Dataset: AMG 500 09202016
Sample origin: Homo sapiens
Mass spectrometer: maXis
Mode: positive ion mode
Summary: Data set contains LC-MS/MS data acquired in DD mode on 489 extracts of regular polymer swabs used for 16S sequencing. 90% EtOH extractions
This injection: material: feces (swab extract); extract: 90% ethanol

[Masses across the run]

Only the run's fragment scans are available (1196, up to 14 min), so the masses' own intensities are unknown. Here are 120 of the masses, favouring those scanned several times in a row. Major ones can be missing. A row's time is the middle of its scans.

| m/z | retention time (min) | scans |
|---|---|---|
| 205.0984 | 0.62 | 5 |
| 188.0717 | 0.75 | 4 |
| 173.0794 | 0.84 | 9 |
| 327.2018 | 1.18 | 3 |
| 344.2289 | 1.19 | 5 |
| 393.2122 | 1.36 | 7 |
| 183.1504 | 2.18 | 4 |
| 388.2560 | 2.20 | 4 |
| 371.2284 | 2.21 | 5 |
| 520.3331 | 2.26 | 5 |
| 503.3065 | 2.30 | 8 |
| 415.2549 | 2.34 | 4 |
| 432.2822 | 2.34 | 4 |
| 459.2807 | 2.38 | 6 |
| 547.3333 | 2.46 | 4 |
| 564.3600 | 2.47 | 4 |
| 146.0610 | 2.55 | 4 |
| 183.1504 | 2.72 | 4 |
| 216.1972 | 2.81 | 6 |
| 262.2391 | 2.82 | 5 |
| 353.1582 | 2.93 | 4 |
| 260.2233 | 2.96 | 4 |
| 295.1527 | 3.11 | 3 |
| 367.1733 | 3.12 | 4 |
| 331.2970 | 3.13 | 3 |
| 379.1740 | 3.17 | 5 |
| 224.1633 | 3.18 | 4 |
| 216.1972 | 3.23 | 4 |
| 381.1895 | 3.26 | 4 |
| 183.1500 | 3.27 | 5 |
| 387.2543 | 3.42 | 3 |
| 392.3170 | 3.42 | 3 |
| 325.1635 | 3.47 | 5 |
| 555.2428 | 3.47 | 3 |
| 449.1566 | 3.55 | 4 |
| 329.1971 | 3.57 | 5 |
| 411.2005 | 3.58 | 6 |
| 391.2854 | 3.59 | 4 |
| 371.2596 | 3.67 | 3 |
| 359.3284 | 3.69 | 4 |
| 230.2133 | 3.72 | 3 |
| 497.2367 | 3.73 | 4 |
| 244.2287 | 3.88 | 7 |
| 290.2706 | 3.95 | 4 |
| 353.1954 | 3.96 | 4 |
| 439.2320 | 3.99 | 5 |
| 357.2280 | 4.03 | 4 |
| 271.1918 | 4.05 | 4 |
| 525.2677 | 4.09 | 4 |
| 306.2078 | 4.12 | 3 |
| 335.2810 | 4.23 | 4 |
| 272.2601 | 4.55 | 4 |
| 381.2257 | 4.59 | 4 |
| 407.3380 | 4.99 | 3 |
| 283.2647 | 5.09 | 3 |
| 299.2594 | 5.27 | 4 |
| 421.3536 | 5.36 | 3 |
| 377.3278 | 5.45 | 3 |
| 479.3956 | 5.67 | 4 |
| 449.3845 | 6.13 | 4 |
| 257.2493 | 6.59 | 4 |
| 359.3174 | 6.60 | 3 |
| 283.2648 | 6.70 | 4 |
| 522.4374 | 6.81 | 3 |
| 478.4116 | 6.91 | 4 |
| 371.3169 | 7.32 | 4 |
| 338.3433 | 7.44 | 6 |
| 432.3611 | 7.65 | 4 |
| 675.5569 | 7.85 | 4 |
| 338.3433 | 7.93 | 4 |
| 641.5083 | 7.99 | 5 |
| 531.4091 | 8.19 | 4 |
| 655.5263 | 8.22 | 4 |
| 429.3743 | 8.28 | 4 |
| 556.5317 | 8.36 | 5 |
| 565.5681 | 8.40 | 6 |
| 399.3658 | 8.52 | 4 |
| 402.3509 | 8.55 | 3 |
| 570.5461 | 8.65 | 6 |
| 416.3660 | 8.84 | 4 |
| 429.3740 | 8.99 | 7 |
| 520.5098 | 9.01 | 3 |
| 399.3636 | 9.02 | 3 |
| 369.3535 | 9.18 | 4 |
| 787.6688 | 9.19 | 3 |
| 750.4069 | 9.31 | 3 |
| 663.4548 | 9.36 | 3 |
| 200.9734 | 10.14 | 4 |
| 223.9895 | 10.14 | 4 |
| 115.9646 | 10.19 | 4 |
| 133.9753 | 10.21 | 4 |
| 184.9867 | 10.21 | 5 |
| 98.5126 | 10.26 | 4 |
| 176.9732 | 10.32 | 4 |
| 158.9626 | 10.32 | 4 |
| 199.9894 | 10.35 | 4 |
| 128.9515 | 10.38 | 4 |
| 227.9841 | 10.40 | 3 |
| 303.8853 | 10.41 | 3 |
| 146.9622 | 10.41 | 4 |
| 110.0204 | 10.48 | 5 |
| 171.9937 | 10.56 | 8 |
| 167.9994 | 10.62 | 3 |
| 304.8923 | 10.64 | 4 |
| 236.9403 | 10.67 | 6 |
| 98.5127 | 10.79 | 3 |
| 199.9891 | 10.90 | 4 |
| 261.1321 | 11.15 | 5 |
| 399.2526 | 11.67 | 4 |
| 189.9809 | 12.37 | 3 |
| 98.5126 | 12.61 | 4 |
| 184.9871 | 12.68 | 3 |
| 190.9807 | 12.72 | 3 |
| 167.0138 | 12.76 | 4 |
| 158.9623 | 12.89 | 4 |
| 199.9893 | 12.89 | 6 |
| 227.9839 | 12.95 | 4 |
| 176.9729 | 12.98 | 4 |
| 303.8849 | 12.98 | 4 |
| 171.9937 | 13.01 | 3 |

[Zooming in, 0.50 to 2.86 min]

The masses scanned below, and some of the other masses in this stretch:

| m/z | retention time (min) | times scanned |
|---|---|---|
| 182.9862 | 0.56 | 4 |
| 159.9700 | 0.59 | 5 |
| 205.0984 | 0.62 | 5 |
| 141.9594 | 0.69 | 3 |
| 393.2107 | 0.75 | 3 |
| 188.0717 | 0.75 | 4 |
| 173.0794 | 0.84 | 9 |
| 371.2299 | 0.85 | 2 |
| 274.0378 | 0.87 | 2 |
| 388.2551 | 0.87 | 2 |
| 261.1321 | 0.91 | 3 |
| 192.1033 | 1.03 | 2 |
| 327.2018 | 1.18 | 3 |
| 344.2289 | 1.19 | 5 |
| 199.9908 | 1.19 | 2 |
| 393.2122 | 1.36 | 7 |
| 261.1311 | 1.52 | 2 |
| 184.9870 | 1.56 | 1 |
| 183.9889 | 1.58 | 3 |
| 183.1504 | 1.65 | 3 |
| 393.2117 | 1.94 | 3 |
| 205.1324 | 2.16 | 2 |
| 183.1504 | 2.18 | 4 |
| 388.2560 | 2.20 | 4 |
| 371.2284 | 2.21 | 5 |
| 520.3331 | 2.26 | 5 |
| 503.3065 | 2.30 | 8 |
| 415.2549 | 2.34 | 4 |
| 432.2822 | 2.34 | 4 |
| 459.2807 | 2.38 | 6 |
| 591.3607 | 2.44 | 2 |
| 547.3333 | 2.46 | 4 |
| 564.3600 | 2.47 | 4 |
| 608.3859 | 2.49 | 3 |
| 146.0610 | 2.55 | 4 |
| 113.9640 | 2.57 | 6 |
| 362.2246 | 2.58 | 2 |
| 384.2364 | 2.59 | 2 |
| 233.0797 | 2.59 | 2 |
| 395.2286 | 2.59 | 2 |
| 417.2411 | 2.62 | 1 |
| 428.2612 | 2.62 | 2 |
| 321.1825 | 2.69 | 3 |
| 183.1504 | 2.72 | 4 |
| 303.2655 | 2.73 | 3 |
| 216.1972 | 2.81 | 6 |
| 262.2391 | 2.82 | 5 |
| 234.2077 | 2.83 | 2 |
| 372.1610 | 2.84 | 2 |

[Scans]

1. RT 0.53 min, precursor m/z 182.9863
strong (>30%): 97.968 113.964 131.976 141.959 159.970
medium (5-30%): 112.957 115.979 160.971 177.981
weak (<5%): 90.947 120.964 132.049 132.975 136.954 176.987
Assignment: Reads as inorganic or metal-containing ion. (p = 0.80)

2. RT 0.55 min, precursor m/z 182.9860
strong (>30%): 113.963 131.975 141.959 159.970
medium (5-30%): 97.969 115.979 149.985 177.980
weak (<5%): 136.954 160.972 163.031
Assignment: Reads as inorganic or metal-containing ion. (p = 0.80)

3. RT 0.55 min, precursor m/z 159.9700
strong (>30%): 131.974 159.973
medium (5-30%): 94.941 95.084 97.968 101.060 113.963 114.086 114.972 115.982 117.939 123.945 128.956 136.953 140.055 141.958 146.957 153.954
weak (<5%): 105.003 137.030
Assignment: Reads as inorganic or metal-containing ion. (p = 0.80)

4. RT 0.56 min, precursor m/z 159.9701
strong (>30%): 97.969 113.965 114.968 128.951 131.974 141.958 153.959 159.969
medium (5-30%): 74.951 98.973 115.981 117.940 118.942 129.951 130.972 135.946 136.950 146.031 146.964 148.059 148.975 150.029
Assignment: Reads as inorganic or metal-containing ion. (p = 0.80)

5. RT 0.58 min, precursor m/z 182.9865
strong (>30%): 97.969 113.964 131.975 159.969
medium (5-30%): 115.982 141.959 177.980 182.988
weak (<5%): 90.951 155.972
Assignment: Reads as inorganic or metal-containing ion. (p = 0.80)

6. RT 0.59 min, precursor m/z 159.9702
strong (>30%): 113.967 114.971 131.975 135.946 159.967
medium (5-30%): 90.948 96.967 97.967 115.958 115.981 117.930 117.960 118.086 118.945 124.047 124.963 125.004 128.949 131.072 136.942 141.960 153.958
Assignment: Reads as inorganic or metal-containing ion. (p = 0.80)

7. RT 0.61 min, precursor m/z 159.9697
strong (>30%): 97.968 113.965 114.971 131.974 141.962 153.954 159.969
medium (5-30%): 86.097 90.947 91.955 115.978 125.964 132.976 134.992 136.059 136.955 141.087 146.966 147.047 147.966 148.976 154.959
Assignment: Reads as inorganic or metal-containing ion. A better scan would help confirm this. (p = 0.78)

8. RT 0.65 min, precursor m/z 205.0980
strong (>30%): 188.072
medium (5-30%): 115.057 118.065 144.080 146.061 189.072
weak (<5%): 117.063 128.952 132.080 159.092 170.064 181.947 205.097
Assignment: [M+H]+ of C11H12N2O2, probably Tryptophan, NC(Cc1c[nH]c2ccccc12)C(=O)O. (p = 0.82). Class: Indoles and derivatives.
Peaks: 118.065 = C8H8N+ (piece *c1c[nH]c2ccccc12); 144.080 = C10H10N+ loss of CH3NO2; 146.061 = C9H8NO+ loss of C2H5NO; 159.092 = C10H11N2+ tryptophan immonium; 188.072 = C11H10NO2+ loss of NH3; 205.097 = precursor
Candidates for C11H12N2O2 [M+H]+, with the chance of each: 82% Tryptophan, NC(Cc1c[nH]c2ccccc12)C(=O)O; 18% not listed

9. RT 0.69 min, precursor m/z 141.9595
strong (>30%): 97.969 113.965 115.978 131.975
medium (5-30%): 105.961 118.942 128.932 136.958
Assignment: Reads as inorganic or metal-containing ion. (p = 0.80)

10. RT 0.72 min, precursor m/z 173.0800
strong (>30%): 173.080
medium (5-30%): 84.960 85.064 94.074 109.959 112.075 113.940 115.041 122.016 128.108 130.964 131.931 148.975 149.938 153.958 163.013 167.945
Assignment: Ion formula probably C6H14NaO4+. This ion alone may not settle the call. Much of the strong signal is not assigned to this ion.

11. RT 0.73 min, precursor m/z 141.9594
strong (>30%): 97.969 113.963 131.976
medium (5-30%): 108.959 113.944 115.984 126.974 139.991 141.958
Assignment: Reads as inorganic or metal-containing ion. (p = 0.80)

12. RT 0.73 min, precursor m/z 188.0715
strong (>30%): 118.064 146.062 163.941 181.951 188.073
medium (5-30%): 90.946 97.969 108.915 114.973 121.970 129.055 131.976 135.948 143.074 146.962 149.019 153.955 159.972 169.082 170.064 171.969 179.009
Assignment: Ion formula probably C11H10NO2+. Much of the strong signal is not assigned to this ion.

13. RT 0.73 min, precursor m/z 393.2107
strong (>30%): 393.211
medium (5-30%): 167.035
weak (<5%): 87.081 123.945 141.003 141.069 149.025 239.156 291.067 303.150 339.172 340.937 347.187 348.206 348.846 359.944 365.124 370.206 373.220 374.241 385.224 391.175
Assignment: Ion formula probably C16H34NaO9+. This ion alone may not settle the call.

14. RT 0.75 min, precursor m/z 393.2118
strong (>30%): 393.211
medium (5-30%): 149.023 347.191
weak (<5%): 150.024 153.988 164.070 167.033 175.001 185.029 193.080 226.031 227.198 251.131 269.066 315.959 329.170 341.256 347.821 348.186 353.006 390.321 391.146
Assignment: Ion formula probably C16H34NaO9+. This ion alone may not settle the call.

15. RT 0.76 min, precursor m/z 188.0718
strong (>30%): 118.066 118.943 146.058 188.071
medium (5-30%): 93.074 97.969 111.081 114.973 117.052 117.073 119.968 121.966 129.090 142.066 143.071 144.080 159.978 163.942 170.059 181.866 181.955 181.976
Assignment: The ion is C11H10NO2+. Much of the strong signal is not assigned to this ion.

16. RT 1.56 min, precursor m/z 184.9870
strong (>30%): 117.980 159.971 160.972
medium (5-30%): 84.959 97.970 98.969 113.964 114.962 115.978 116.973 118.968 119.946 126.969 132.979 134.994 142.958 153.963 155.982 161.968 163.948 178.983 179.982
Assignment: No formula scored well. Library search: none.

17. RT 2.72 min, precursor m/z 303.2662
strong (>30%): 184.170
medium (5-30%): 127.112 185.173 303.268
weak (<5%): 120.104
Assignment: C16H35N2O3+; most likely C16H35N2O3 as [M]+. No structure assigned. (p = 0.81).
Peaks: 127.112 = C8H15O+; 184.170 = C11H22NO+; 303.268 = precursor
Candidates for C16H35N2O3 [M]+, with the chance of each: 51% CCCCCCCC(=O)NCCC[N+](C)(C)CC(O)CO; 49% not listed

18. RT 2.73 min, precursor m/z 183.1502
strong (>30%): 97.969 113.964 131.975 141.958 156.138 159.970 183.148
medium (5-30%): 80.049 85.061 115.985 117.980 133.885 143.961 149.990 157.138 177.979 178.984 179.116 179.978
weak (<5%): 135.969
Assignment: C10H19N2O+; most likely C10H18N2O as [M+H]+. No structure assigned. Much of the strong signal is not assigned to this ion.

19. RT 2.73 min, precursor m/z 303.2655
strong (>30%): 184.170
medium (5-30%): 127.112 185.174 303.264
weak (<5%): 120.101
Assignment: [M]+ of C16H35N2O3; best candidate, uncertain: CCCCCCCC(=O)NCCC[N+](C)(C)CC(O)CO. (p = 0.51).
Peaks: 120.101 = C5H14NO2+; 127.112 = C8H15O+; 184.170 = C11H22NO+; 303.264 = precursor
Candidates for C16H35N2O3 [M]+, with the chance of each: 51% CCCCCCCC(=O)NCCC[N+](C)(C)CC(O)CO; 49% not listed

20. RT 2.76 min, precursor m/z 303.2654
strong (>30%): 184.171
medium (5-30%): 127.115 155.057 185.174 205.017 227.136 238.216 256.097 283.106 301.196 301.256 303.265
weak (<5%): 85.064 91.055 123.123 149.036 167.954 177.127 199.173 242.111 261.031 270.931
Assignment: C16H35N2O3+; most likely C16H35N2O3 as [M]+. No structure assigned. A better scan would help confirm this. (p = 0.78).
Peaks: 91.055 = C7H7+; 184.171 = C11H22NO+; 238.216 = C15H28NO+; 303.265 = precursor
Candidates for C16H35N2O3 [M]+, with the chance of each: 36% CCCCCCCC(=O)NCCC[N+](C)(C)CC(O)CO; 64% not listed

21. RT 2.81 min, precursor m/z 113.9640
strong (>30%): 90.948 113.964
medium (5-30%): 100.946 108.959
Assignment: Reads as inorganic or metal-containing ion. (p = 0.80)

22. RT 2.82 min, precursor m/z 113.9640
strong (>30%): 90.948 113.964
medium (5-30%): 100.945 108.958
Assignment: Reads as inorganic or metal-containing ion. (p = 0.80)

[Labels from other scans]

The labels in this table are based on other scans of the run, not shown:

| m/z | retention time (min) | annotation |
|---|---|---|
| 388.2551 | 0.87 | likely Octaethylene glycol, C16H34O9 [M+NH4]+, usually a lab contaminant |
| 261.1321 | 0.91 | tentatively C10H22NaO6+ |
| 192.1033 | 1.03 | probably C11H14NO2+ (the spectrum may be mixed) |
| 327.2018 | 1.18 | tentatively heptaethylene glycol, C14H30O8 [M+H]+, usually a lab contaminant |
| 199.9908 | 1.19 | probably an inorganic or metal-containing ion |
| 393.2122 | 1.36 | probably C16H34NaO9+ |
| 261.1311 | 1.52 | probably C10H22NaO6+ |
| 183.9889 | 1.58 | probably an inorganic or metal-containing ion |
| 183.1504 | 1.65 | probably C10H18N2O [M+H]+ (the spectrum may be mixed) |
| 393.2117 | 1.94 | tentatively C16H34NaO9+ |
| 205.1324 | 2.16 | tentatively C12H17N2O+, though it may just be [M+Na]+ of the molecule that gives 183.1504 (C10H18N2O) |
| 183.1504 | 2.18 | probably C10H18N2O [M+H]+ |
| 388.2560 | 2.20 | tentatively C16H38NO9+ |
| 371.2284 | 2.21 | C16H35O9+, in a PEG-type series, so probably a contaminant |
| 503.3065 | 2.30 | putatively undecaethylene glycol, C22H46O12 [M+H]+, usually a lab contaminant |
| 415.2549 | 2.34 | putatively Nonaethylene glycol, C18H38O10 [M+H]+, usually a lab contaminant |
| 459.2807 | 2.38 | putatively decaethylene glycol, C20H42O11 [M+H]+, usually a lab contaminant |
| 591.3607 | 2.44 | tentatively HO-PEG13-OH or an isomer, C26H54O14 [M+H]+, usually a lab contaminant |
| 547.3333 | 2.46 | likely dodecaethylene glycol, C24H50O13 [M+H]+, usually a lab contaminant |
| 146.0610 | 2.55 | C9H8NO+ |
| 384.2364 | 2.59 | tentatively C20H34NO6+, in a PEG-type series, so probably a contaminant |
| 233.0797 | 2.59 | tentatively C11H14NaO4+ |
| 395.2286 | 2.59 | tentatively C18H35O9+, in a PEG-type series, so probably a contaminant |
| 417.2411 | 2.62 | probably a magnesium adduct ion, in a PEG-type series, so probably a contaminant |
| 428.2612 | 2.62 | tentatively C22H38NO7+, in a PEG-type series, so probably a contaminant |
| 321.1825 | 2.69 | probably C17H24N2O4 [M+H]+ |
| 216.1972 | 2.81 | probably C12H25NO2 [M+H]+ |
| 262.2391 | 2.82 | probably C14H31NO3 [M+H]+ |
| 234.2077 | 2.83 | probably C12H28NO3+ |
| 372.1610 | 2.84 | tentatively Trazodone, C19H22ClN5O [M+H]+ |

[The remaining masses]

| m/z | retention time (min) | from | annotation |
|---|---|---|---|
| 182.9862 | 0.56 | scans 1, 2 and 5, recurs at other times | probably an inorganic or metal-containing ion (perhaps background, or a peak's tail) |
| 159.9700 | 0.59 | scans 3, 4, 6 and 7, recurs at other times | probably an inorganic or metal-containing ion (perhaps background, or a peak's tail) |
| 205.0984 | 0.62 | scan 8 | likely Tryptophan, C11H12N2O2 [M+H]+ |
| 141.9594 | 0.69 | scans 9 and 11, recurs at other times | probably an inorganic or metal-containing ion (perhaps background, or a peak's tail) |
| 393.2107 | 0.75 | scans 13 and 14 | tentatively C16H34NaO9+ |
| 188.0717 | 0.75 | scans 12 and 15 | tentatively C11H10NO2+ (the spectrum may be mixed) |
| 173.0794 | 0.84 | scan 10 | tentatively C6H14NaO4+ (the spectrum may be mixed) |
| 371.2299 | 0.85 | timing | probably [M+H]+ of the molecule that gives 388.2551 (likely Octaethylene glycol), usually a lab contaminant |
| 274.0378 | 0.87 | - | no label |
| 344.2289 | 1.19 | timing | probably [M+NH4]+ of the molecule that gives 327.2018 (tentatively heptaethylene glycol), usually a lab contaminant |
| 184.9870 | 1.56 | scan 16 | no label |
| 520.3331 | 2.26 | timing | probably [M+NH4]+ of the molecule that gives 503.3065 (putatively undecaethylene glycol), usually a lab contaminant |
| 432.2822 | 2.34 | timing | probably [M+NH4]+ of the molecule that gives 415.2549 (putatively Nonaethylene glycol), usually a lab contaminant |
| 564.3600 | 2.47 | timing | probably [M+NH4]+ of the molecule that gives 547.3333 (likely dodecaethylene glycol), usually a lab contaminant |
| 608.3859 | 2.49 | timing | probably [M+NH4]+ of the molecule that gives 591.3607 (tentatively HO-PEG13-OH or an isomer), usually a lab contaminant |
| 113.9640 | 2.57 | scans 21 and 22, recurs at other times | probably an inorganic or metal-containing ion (perhaps background, or a peak's tail) |
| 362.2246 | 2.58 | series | likely an ethoxylated polymer, in a series 44.026 Da apart in neutral mass |
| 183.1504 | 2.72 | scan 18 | probably C10H18N2O [M+H]+ (the spectrum may be mixed) |
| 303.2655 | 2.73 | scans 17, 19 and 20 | tentatively CCCCCCCC(=O)NCCC[N+](C)(C)CC(O)CO, C16H35N2O3 [M]+ |

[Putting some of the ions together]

- At 0.87 min, 2 masses probably come from one molecule, likely Octaethylene glycol (C16H34O9), usually a lab contaminant: 388.2551 [M+NH4]+ and 371.2299 [M+H]+.
- At 1.18 min, 2 masses probably come from one molecule, tentatively heptaethylene glycol (C14H30O8), usually a lab contaminant: 327.2018 [M+H]+ and 344.2289 [M+NH4]+.
- At 2.30 min, 2 masses probably come from one molecule, putatively undecaethylene glycol (C22H46O12), usually a lab contaminant: 503.3065 [M+H]+ and 520.3331 [M+NH4]+.
- At 2.34 min, 2 masses probably come from one molecule, putatively Nonaethylene glycol (C18H38O10), usually a lab contaminant: 415.2549 [M+H]+ and 432.2822 [M+NH4]+.
- At 2.44 min, 2 masses probably come from one molecule, tentatively HO-PEG13-OH or an isomer (C26H54O14), usually a lab contaminant: 591.3607 [M+H]+ and 608.3859 [M+NH4]+.
- At 2.46 min, 2 masses probably come from one molecule, likely dodecaethylene glycol (C24H50O13), usually a lab contaminant: 547.3333 [M+H]+ and 564.3600 [M+NH4]+.